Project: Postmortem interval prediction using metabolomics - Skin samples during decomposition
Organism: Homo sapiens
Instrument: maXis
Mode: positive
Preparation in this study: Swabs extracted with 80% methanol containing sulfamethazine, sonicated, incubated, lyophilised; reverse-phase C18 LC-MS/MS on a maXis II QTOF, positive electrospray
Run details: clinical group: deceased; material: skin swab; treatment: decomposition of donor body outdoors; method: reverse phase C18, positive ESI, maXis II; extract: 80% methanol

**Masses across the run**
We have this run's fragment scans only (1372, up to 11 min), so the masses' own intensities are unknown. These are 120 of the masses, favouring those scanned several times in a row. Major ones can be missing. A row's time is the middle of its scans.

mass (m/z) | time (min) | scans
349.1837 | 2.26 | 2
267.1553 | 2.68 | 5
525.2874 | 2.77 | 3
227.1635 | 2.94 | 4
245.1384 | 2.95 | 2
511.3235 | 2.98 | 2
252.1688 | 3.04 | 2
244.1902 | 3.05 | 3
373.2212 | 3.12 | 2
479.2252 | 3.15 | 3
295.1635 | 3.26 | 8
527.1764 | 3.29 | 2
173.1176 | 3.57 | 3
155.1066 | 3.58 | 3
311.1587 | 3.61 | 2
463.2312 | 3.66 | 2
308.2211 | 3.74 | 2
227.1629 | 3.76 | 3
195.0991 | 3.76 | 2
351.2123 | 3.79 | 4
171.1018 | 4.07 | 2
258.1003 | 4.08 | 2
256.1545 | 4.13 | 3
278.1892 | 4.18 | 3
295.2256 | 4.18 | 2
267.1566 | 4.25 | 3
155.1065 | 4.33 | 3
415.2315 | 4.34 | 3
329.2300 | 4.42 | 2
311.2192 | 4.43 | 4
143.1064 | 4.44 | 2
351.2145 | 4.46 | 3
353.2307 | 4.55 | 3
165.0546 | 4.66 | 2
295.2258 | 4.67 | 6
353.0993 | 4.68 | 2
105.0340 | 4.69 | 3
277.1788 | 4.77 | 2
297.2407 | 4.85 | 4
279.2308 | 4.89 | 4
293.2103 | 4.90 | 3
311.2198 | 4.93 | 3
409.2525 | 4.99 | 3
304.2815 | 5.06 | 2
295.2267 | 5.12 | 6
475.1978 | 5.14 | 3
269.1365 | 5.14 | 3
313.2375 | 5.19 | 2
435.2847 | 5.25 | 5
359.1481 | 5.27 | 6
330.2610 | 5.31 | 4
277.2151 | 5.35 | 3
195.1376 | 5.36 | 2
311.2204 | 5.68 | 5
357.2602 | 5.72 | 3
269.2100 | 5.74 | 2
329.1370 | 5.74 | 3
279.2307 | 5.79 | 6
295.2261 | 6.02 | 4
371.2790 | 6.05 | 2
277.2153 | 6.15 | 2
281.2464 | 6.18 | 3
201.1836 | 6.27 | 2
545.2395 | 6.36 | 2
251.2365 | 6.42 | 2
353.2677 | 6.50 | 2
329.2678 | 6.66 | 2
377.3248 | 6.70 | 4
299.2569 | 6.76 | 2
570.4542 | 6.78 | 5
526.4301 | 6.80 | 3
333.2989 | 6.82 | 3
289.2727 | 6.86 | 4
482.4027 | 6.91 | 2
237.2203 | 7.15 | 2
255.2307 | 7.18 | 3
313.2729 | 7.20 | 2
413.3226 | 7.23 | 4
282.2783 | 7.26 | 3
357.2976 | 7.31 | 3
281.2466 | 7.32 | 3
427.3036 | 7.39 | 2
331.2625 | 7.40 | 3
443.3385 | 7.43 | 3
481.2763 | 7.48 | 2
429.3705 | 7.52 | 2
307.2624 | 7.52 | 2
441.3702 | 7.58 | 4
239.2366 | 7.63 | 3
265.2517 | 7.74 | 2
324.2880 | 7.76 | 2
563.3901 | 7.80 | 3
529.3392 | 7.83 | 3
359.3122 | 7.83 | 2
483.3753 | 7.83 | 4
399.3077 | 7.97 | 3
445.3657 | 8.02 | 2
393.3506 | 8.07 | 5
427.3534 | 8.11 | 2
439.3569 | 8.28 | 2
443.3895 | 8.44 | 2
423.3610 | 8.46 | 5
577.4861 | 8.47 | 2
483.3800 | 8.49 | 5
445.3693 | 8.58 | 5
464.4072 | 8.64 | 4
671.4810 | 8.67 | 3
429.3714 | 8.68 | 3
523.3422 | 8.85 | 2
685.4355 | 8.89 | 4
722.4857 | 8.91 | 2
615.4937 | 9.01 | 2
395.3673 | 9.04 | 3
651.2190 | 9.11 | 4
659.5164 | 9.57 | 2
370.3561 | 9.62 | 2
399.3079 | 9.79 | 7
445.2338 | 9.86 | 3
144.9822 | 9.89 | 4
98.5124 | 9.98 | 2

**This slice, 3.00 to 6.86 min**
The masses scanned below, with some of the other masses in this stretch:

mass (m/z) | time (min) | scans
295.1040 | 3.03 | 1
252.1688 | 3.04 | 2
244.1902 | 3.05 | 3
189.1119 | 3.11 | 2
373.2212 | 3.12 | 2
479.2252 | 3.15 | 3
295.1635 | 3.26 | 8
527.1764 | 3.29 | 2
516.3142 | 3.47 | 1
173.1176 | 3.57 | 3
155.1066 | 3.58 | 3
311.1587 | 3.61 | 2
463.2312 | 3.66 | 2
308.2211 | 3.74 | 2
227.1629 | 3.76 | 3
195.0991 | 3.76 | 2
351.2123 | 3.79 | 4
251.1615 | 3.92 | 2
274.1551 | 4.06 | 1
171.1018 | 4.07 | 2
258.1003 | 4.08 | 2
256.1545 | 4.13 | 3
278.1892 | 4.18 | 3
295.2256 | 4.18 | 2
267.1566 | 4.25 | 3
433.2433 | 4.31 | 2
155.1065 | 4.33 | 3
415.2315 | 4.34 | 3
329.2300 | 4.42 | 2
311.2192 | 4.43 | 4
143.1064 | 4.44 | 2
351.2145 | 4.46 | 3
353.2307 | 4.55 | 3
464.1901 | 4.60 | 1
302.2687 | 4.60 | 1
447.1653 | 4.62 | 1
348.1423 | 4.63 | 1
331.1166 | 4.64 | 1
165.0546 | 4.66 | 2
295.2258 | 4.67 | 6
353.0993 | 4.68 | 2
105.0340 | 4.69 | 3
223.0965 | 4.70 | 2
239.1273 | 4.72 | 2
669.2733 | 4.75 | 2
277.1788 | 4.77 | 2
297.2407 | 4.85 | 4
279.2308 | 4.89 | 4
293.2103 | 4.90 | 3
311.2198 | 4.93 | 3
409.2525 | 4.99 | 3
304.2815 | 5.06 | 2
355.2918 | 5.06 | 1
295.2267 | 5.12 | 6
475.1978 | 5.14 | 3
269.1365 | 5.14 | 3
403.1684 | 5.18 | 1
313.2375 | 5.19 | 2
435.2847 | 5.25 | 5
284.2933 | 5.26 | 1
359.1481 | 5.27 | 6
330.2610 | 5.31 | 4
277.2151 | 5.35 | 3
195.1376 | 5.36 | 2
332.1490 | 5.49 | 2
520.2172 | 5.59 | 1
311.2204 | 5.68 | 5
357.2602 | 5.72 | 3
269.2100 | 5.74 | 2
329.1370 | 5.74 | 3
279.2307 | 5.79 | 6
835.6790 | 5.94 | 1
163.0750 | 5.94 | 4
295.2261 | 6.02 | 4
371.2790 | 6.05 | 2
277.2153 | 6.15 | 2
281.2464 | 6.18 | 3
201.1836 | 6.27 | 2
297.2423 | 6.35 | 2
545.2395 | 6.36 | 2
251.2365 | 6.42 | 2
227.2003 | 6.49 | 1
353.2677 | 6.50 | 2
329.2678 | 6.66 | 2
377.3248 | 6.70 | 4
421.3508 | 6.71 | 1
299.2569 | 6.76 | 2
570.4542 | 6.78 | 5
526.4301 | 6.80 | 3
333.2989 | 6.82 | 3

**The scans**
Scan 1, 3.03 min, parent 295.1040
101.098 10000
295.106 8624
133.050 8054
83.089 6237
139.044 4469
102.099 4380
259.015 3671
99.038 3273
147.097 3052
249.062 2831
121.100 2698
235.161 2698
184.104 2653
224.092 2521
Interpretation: Mass differences fit C2H6O to 249.062, C6H10O5 to 133.050. Fragments with one fitting formula: 101.098 C6H13O+.

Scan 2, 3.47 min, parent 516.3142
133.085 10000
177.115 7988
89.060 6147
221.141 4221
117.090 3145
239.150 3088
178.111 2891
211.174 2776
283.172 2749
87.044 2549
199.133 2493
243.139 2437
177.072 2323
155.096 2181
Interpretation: Fragments with one fitting formula: 89.060 C4H9O2+, 87.044 C4H7O2+.

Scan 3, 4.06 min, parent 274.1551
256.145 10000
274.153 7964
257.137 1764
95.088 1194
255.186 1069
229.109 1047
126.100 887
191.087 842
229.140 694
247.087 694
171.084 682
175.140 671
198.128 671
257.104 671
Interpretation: Mass differences fit H2O to 256.145. Tentative formulas, best first: C15H20N3O2+ 0.36.

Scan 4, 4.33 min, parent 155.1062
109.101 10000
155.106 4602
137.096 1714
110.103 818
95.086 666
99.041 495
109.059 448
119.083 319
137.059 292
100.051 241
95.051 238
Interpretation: Ion C9H15O2+, likely [M+H]+ of C9H14O2; structure open. Estimated probability 0.97.
Peak formulas, by exact mass: m/z 95.086 C7H11+; m/z 109.101 C8H13+; m/z 137.096 C9H13O+; m/z 155.106 C9H15O2+ (precursor)
Possible structures for C9H14O2 [M+H]+ (probability): 2-nonen-4-olide, CCCCCC1C=CC(=O)O1 43%; 2-butan-2-yl-2,3-dihydropyran-6-one, CCC(C)C1CC=CC(=O)O1 5%; 2-butyl-3-methyl-2H-furan-5-one, CCCCC1OC(=O)C=C1C 3%; none of these 49%

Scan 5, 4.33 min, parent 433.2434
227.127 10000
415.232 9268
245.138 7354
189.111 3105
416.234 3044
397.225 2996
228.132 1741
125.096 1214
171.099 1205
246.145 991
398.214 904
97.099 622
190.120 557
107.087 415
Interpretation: Tentative composition C21H37O9+.
Peak formulas, by exact mass: m/z 107.087 C8H11+; m/z 125.096 C8H13O+; m/z 189.111 C9H17O4+; m/z 227.127 C12H19O4+; m/z 245.138 C12H21O5+; m/z 397.225 C21H33O7+; m/z 415.232 C21H35O8+

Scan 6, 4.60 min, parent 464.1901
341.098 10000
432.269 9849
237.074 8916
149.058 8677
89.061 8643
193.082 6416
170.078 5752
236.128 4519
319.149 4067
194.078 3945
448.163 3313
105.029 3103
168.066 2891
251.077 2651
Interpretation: Tentative composition C23H30NO9+. A better scan would help confirm this.

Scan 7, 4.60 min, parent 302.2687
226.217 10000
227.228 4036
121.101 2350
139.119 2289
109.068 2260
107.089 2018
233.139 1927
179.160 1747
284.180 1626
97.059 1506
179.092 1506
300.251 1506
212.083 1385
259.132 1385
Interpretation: Tentative composition C17H36NO3+. Some main peaks are unassigned, so the spectrum may be mixed.

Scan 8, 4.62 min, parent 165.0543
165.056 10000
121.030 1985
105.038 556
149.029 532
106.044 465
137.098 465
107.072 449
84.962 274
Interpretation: Tentative composition C9H9O3+.

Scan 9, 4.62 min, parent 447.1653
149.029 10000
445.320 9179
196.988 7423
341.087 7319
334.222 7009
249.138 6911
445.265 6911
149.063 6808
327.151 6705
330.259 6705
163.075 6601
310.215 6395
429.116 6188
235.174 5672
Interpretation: Tentative composition C23H27O9+. A better scan would help confirm this. Some main peaks are unassigned, so the spectrum may be mixed.

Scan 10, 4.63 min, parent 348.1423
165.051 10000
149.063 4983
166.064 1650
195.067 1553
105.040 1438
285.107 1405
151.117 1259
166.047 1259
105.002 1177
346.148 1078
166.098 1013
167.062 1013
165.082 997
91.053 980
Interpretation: Tentative composition C18H22NO6+. This ion alone may not settle the call. Some main peaks are unassigned, so the spectrum may be mixed.

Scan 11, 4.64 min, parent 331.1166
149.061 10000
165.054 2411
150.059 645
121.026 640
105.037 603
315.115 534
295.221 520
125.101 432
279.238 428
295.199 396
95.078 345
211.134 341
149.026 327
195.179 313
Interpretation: Ion C18H19O6+, likely [M+H]+ of C18H18O6; structure open. Estimated probability 0.82.
Peak formulas, by exact mass: m/z 149.061 C9H9O2+; m/z 165.054 C9H9O3+

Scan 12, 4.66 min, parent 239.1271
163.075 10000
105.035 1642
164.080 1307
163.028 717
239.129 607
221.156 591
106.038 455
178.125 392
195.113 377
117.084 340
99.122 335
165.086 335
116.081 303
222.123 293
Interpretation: Ion C13H19O4+, likely [M+H]+ of C13H18O4; structure open. Estimated probability 0.92. Class: Benzene and substituted derivatives. A better scan would help confirm this.
Peak formulas, by exact mass: m/z 163.075 C10H11O2+; m/z 239.129 C13H19O4+ (precursor)
Possible structures for C13H18O4 [M+H]+ (probability): 1-(2-hydroxypropoxy)propan-2-yl benzoate, CC(O)COCC(C)OC(=O)c1ccccc1 17%; 1-(1-hydroxypropan-2-yloxy)propan-2-yl benzoate, CC(CO)OCC(C)OC(=O)c1ccccc1 8%; 2-(2-hydroxypropoxy)propyl benzoate, CC(O)COC(C)COC(=O)c1ccccc1 8%; 3-(3-hydroxypropoxy)propyl benzoate, O=C(OCCCOCCCO)c1ccccc1 5%; 2-(1-hydroxypropan-2-yloxy)propyl benzoate, CC(CO)OC(C)COC(=O)c1ccccc1 4%; none of these 58%

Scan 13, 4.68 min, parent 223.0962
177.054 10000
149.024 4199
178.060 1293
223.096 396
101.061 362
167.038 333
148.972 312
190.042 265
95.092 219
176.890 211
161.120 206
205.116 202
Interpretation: [M+H]+ of C12H14O4, probably Diethyl phthalate, CCOC(=O)c1ccccc1C(=O)OCC. A better scan would help confirm this. Estimated probability 0.75.
Peak formulas, by exact mass: m/z 149.024 C8H5O3+; m/z 177.054 C10H9O3+; m/z 223.096 C12H15O4+ (precursor)
Possible structures for C12H14O4 [M+H]+ (probability): Diethyl phthalate, CCOC(=O)c1ccccc1C(=O)OCC 75%; 3,3-diethoxy-2-benzofuran-1-one, CCOC1(OCC)OC(=O)c2ccccc21 6%; none of these 19%

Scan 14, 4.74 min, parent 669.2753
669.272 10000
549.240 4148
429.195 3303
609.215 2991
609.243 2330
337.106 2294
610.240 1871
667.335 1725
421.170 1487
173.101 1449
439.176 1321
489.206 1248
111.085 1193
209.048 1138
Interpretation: C36H40F3N2O7+ fits the precursor's mass; [M+H]+ of C36H39F3N2O7. Structure not assigned.
Peak formulas, by exact mass: m/z 610.240 C34H35F3NO6+; m/z 669.272 C36H40F3N2O7+ (precursor)

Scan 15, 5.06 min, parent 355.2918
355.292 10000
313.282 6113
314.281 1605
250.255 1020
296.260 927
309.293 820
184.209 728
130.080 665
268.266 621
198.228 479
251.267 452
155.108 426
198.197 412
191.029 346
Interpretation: Tentative composition C20H39N2O3+. This ion alone may not settle the call. Estimated probability 0.65.
Peak formulas, by exact mass: m/z 155.108 C9H15O2+; m/z 250.255 C17H32N+; m/z 268.266 C17H34NO+; m/z 296.260 C18H34NO2+; m/z 309.293 C19H37N2O+; m/z 313.282 C18H37N2O2+; m/z 355.292 C20H39N2O3+ (precursor)

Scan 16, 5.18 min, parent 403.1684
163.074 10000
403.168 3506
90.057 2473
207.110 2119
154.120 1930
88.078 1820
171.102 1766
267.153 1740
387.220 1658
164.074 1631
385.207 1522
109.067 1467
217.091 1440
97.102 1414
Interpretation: Fragments with one fitting formula: 97.102 C7H13+, 88.078 C4H10NO+.

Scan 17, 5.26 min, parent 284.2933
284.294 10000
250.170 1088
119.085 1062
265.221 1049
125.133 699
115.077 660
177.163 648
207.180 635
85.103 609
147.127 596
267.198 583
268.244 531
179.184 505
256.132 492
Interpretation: Tentative composition C18H38NO+. A better scan would help confirm this.

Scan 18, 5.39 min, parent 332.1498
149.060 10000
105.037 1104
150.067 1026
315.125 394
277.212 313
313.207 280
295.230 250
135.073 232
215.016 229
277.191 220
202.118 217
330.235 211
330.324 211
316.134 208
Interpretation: C18H18O5, seen as [M+NH4]+; assigned to Diethylene glycol dibenzoate, O=C(OCCOCCOC(=O)c1ccccc1)c1ccccc1. Estimated probability 0.93. Class: Benzene and substituted derivatives.
Peak formulas, by exact mass: m/z 149.060 C9H9O2+
Possible structures for C18H18O5 [M+NH4]+ (probability): Diethylene glycol dibenzoate, O=C(OCCOCCOC(=O)c1ccccc1)c1ccccc1 93%; none of these 7%

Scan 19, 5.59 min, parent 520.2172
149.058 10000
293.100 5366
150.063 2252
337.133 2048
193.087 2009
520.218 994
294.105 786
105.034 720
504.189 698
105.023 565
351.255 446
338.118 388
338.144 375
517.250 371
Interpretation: The ion is C26H34NO10+. Estimated probability 0.99. Class: Benzene and substituted derivatives.
Peak formulas, by exact mass: m/z 105.034 C7H5O+; m/z 149.058 C9H9O2+; m/z 193.087 C11H13O3+; m/z 293.100 C15H17O6+; m/z 504.189 C25H30NO10+; m/z 520.218 C26H34NO10+ (precursor)

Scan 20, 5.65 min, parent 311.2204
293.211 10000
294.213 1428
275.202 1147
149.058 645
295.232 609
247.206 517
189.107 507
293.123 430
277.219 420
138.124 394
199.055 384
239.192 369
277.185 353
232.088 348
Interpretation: Ion C18H31O4+, likely [M+H]+ of C18H30O4; structure open. Estimated probability 0.97.
Peak formulas, by exact mass: m/z 149.058 C9H9O2+; m/z 247.206 C17H27O+; m/z 275.202 C18H27O2+; m/z 293.211 C18H29O3+

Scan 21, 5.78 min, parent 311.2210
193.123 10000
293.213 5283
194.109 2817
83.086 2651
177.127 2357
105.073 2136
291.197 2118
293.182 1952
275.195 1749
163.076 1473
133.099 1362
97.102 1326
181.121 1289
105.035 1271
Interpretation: Tentative composition C18H31O4+. Estimated probability 0.82.
Peak formulas, by exact mass: m/z 83.086 C6H11+; m/z 97.102 C7H13+; m/z 105.035 C7H5O+; m/z 163.076 C10H11O2+; m/z 177.127 C12H17O+; m/z 181.121 C11H17O2+; m/z 193.123 C12H17O2+; m/z 293.213 C18H29O3+

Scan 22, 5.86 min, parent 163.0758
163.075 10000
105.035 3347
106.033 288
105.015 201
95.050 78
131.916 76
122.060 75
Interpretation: The ion is C10H11O2+. Estimated probability 1.00.
Peak formulas, by exact mass: m/z 105.035 C7H5O+; m/z 163.075 C10H11O2+ (precursor)
Possible structures for C10H10O2 [M+H]+ (probability): Benzoylacetone, CC(=O)CC(=O)c1ccccc1 29%; Allyl benzoate, C=CCOC(=O)c1ccccc1 10%; none of these 61%

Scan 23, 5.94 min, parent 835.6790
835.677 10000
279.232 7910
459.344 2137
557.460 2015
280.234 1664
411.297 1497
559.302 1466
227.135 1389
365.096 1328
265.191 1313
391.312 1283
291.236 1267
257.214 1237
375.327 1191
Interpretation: Tentative composition C54H91O6+. Estimated probability 0.59.
Peak formulas, by exact mass: m/z 257.214 C15H29O3+; m/z 279.232 C18H31O2+; m/z 375.327 C25H43O2+; m/z 459.344 C29H47O4+; m/z 557.460 C36H61O4+; m/z 835.677 C54H91O6+ (precursor)

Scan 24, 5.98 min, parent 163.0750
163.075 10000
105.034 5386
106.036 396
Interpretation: The ion is C10H11O2+. Possibly formed in the source. Estimated probability 1.00.
Peak formulas, by exact mass: m/z 105.034 C7H5O+; m/z 163.075 C10H11O2+ (precursor)

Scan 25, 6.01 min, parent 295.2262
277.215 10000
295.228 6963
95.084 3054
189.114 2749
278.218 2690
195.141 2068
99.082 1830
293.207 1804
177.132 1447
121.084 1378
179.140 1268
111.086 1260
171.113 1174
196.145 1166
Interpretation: The ion is C18H31O3+. Estimated probability 1.00.
Peak formulas, by exact mass: m/z 95.084 C7H11+; m/z 99.082 C6H11O+; m/z 277.215 C18H29O2+; m/z 295.228 C18H31O3+ (precursor)

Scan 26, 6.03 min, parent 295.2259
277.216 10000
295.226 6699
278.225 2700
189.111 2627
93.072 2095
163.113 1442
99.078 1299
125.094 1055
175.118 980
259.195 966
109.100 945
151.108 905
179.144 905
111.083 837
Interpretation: The ion is C18H31O3+. Estimated probability 1.00. Class: Fatty Acyls.
Peak formulas, by exact mass: m/z 93.072 C7H9+; m/z 109.100 C8H13+; m/z 163.113 C11H15O+; m/z 179.144 C12H19O+; m/z 277.216 C18H29O2+; m/z 295.226 C18H31O3+ (precursor)

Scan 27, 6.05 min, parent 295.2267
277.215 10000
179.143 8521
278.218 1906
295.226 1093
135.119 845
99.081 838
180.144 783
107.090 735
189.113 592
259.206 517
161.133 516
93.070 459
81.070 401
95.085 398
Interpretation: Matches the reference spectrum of FA 18:3;O: C18H30O3, ion [M+H]+. Class: fatty acid.
Peak formulas, by exact mass: m/z 81.070 C6H9+; m/z 93.070 C7H9+; m/z 95.085 C7H11+; m/z 99.081 C6H11O+; m/z 135.119 C10H15+; m/z 161.133 C12H17+; m/z 179.143 C12H19O+; m/z 259.206 C18H27O+; m/z 277.215 C18H29O2+; m/z 295.226 C18H31O3+ (precursor)

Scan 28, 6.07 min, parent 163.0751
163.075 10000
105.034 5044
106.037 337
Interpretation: The ion is C10H11O2+. Estimated probability 1.00.
Peak formulas, by exact mass: m/z 105.034 C7H5O+; m/z 163.075 C10H11O2+ (precursor)
Possible structures (probability): Allyl benzoate, C=CCOC(=O)c1ccccc1 as [M+H]+ 38%; Benzoylacetone, CC(=O)CC(=O)c1ccccc1 as [M+H]+ 11%; 3-hydroxypropyl benzoate, O=C(OCCCO)c1ccccc1 as [M+H-H2O]+ 6%; none of these 45%

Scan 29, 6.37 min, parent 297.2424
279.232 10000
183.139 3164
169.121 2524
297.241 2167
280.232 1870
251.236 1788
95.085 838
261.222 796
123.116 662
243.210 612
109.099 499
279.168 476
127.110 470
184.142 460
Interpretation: Ion C18H33O3+, likely [M+H]+ of C18H32O3; structure open. Estimated probability 0.81.
Peak formulas, by exact mass: m/z 95.085 C7H11+; m/z 123.116 C9H15+; m/z 127.110 C8H15O+; m/z 169.121 C10H17O2+; m/z 183.139 C11H19O2+; m/z 243.210 C18H27+; m/z 251.236 C17H31O+; m/z 261.222 C18H29O+; m/z 279.232 C18H31O2+; m/z 297.241 C18H33O3+ (precursor)

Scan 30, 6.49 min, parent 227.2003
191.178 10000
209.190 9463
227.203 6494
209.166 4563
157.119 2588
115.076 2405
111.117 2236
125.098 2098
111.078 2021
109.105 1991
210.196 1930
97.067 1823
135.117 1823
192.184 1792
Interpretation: The ion is C14H27O2+. Estimated probability 0.99. Class: Lactones.
Peak formulas, by exact mass: m/z 111.117 C8H15+; m/z 115.076 C6H11O2+; m/z 125.098 C8H13O+; m/z 191.178 C14H23+; m/z 209.190 C14H25O+; m/z 227.203 C14H27O2+ (precursor)
Possible structures for C14H26O2 [M+H]+ (probability): delta-Tetradecalactone, CCCCCCCCCC1CCCC(=O)O1 32%; gamma-Tetradecalactone, CCCCCCCCCCC1CCC(=O)O1 12%; 5-(5-methylnonyl)oxolan-2-one, CCCCC(C)CCCCC1CCC(=O)O1 5%; none of these 51%

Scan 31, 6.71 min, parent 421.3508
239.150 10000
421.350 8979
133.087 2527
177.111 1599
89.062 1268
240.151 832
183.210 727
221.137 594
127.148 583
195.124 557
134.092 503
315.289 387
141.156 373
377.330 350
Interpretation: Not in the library, but it fragments like Laureth-5 (CCCCCCCCCCCCOCCOCCOCCOCCOCCO) offset by +14.0157 = +CH2. So [M+H]+ of C23H48O6. The scaffold is a hypothesis.
Peak formulas, by exact mass: m/z 127.148 C9H19+; m/z 183.210 C13H27+; m/z 195.124 C8H19O5+; m/z 239.150 C10H23O6+; m/z 421.350 C23H49O6+ (precursor)

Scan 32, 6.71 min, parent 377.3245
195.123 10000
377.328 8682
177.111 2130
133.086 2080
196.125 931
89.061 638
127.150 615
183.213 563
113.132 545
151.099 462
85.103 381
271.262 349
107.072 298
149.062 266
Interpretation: Ion C21H45O5+, likely [M+H]+ of C21H44O5; structure open. Estimated probability 0.92. Class: Organooxygen compounds.
Peak formulas, by exact mass: m/z 113.132 C8H17+; m/z 127.150 C9H19+; m/z 195.123 C8H19O5+; m/z 377.328 C21H45O5+ (precursor)
Possible structures for C21H44O5 [M+H]+ (probability): 2-[2-[2-(2-tridecoxyethoxy)ethoxy]ethoxy]ethanol, CCCCCCCCCCCCCOCCOCCOCCOCCO 43%; 2-[2-[2-[2-(11-methyldodecoxy)ethoxy]ethoxy]ethoxy]ethanol, CC(C)CCCCCCCCCCOCCOCCOCCOCCO 5%; none of these 52%

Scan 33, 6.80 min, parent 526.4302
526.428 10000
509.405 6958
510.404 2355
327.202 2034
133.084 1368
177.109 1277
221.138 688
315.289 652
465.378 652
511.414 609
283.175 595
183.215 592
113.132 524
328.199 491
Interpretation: The ion is C27H60NO8+. Estimated probability 0.98. Class: Organooxygen compounds.
Peak formulas, by exact mass: m/z 113.132 C8H17+; m/z 283.175 C12H27O7+; m/z 327.202 C14H31O8+; m/z 328.199 C13H30NO8+; m/z 465.378 C25H53O7+; m/z 509.405 C27H57O8+; m/z 510.404 C26H56NO8+

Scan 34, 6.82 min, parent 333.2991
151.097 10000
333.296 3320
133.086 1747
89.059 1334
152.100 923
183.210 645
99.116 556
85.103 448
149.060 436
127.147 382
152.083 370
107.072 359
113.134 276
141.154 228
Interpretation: The ion is C19H41O4+. Estimated probability 1.00. Class: Organooxygen compounds.
Peak formulas, by exact mass: m/z 85.103 C6H13+; m/z 99.116 C7H15+; m/z 151.097 C6H15O4+; m/z 183.210 C13H27+; m/z 333.296 C19H41O4+ (precursor)

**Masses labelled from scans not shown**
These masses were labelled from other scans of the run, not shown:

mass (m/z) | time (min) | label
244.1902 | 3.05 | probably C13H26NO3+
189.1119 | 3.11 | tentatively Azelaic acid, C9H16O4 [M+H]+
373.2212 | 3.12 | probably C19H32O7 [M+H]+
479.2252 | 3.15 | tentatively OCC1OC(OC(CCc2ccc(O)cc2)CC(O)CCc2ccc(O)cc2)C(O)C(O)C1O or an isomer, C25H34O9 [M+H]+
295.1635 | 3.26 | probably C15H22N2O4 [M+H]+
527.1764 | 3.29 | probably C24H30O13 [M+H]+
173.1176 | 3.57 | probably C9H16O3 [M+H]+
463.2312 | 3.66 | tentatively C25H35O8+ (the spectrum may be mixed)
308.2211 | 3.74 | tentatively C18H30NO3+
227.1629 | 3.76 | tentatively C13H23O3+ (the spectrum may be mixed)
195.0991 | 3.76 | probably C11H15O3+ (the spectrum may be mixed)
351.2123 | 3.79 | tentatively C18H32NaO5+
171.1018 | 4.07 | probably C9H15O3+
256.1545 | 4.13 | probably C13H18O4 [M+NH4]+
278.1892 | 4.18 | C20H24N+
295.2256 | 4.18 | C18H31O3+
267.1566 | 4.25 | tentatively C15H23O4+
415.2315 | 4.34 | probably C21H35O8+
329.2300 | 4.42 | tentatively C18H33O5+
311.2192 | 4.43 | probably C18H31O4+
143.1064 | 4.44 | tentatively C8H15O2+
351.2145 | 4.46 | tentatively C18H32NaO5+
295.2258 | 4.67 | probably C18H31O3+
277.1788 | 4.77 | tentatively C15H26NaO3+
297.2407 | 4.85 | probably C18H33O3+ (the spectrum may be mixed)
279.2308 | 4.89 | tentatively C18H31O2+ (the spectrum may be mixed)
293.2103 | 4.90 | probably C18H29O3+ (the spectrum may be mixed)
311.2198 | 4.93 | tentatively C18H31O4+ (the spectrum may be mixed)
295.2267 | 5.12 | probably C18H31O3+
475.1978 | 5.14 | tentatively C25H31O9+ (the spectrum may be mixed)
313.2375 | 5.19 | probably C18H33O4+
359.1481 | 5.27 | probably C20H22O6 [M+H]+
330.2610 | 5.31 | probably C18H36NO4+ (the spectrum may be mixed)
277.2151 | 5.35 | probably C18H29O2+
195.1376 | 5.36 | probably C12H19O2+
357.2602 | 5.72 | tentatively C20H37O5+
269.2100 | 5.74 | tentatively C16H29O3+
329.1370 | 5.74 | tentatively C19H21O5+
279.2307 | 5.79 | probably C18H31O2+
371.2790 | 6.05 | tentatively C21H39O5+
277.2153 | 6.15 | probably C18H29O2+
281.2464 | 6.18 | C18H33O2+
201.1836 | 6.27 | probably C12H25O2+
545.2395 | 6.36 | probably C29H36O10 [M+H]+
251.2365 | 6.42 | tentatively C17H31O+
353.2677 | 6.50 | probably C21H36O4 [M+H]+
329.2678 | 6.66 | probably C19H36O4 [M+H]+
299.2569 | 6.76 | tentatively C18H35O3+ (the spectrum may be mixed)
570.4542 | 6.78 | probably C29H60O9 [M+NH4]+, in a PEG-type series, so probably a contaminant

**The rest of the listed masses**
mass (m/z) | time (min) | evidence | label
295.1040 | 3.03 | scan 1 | unknown
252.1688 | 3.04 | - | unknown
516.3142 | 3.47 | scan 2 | unknown
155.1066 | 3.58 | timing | probably [M+H-H2O]+ of the molecule that gives 173.1176 (C9H16O3)
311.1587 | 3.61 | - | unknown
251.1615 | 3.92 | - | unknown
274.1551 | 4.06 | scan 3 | unknown
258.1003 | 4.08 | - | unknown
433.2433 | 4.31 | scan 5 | tentatively C21H37O9+
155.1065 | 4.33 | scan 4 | probably C9H14O2 [M+H]+
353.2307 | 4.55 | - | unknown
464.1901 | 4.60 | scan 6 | tentatively C23H30NO9+
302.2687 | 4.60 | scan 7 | tentatively C17H36NO3+ (the spectrum may be mixed)
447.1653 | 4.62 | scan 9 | tentatively C23H27O9+ (the spectrum may be mixed)
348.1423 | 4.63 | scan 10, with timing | probably [M+NH4]+ of the molecule that gives 331.1166 (C18H18O6)
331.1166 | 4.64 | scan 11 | probably C18H18O6 [M+H]+
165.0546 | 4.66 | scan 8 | tentatively C9H9O3+
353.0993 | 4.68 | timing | probably [M+Na]+ of the molecule that gives 331.1166 (C18H18O6)
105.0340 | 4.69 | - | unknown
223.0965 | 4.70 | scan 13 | likely Diethyl phthalate, C12H14O4 [M+H]+, usually a lab contaminant
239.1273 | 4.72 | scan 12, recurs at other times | probably C13H18O4 [M+H]+ (perhaps background, or a peak's tail)
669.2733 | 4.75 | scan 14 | probably C36H39F3N2O7 [M+H]+
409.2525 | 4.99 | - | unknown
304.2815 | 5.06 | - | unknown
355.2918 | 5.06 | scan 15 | tentatively C20H39N2O3+
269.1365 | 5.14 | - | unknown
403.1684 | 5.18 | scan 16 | unknown
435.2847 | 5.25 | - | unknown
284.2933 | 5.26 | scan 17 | tentatively C18H38NO+
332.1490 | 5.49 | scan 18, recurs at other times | Diethylene glycol dibenzoate, C18H18O5 [M+NH4]+, usually a lab contaminant (perhaps background, or a peak's tail)
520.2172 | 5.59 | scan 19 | C26H34NO10+
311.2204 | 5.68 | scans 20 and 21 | probably C18H30O4 [M+H]+
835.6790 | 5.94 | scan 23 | tentatively C54H91O6+
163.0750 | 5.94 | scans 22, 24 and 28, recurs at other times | C10H11O2+ (perhaps background, or a peak's tail)
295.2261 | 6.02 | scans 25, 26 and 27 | putatively FA 18:3;O, C18H30O3 [M+H]+
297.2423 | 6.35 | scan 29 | probably C18H32O3 [M+H]+
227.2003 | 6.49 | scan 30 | C14H27O2+
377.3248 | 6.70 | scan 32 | probably C21H44O5 [M+H]+, in a PEG-type series, so probably a contaminant
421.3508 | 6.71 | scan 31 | probably C23H48O6 [M+H]+, in a PEG-type series, so probably a contaminant
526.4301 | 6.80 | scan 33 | C27H60NO8+, in a PEG-type series, so probably a contaminant
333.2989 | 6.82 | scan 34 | C19H41O4+, in a PEG-type series, so probably a contaminant

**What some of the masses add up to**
- At 3.57 min, 2 masses probably come from one molecule, C9H16O3: 173.1176 [M+H]+ and 155.1066 [M+H-H2O]+.
- At 4.64 min, 3 masses probably come from one molecule, C18H18O6: 331.1166 [M+H]+, 353.0993 [M+Na]+ and 348.1423 [M+NH4]+.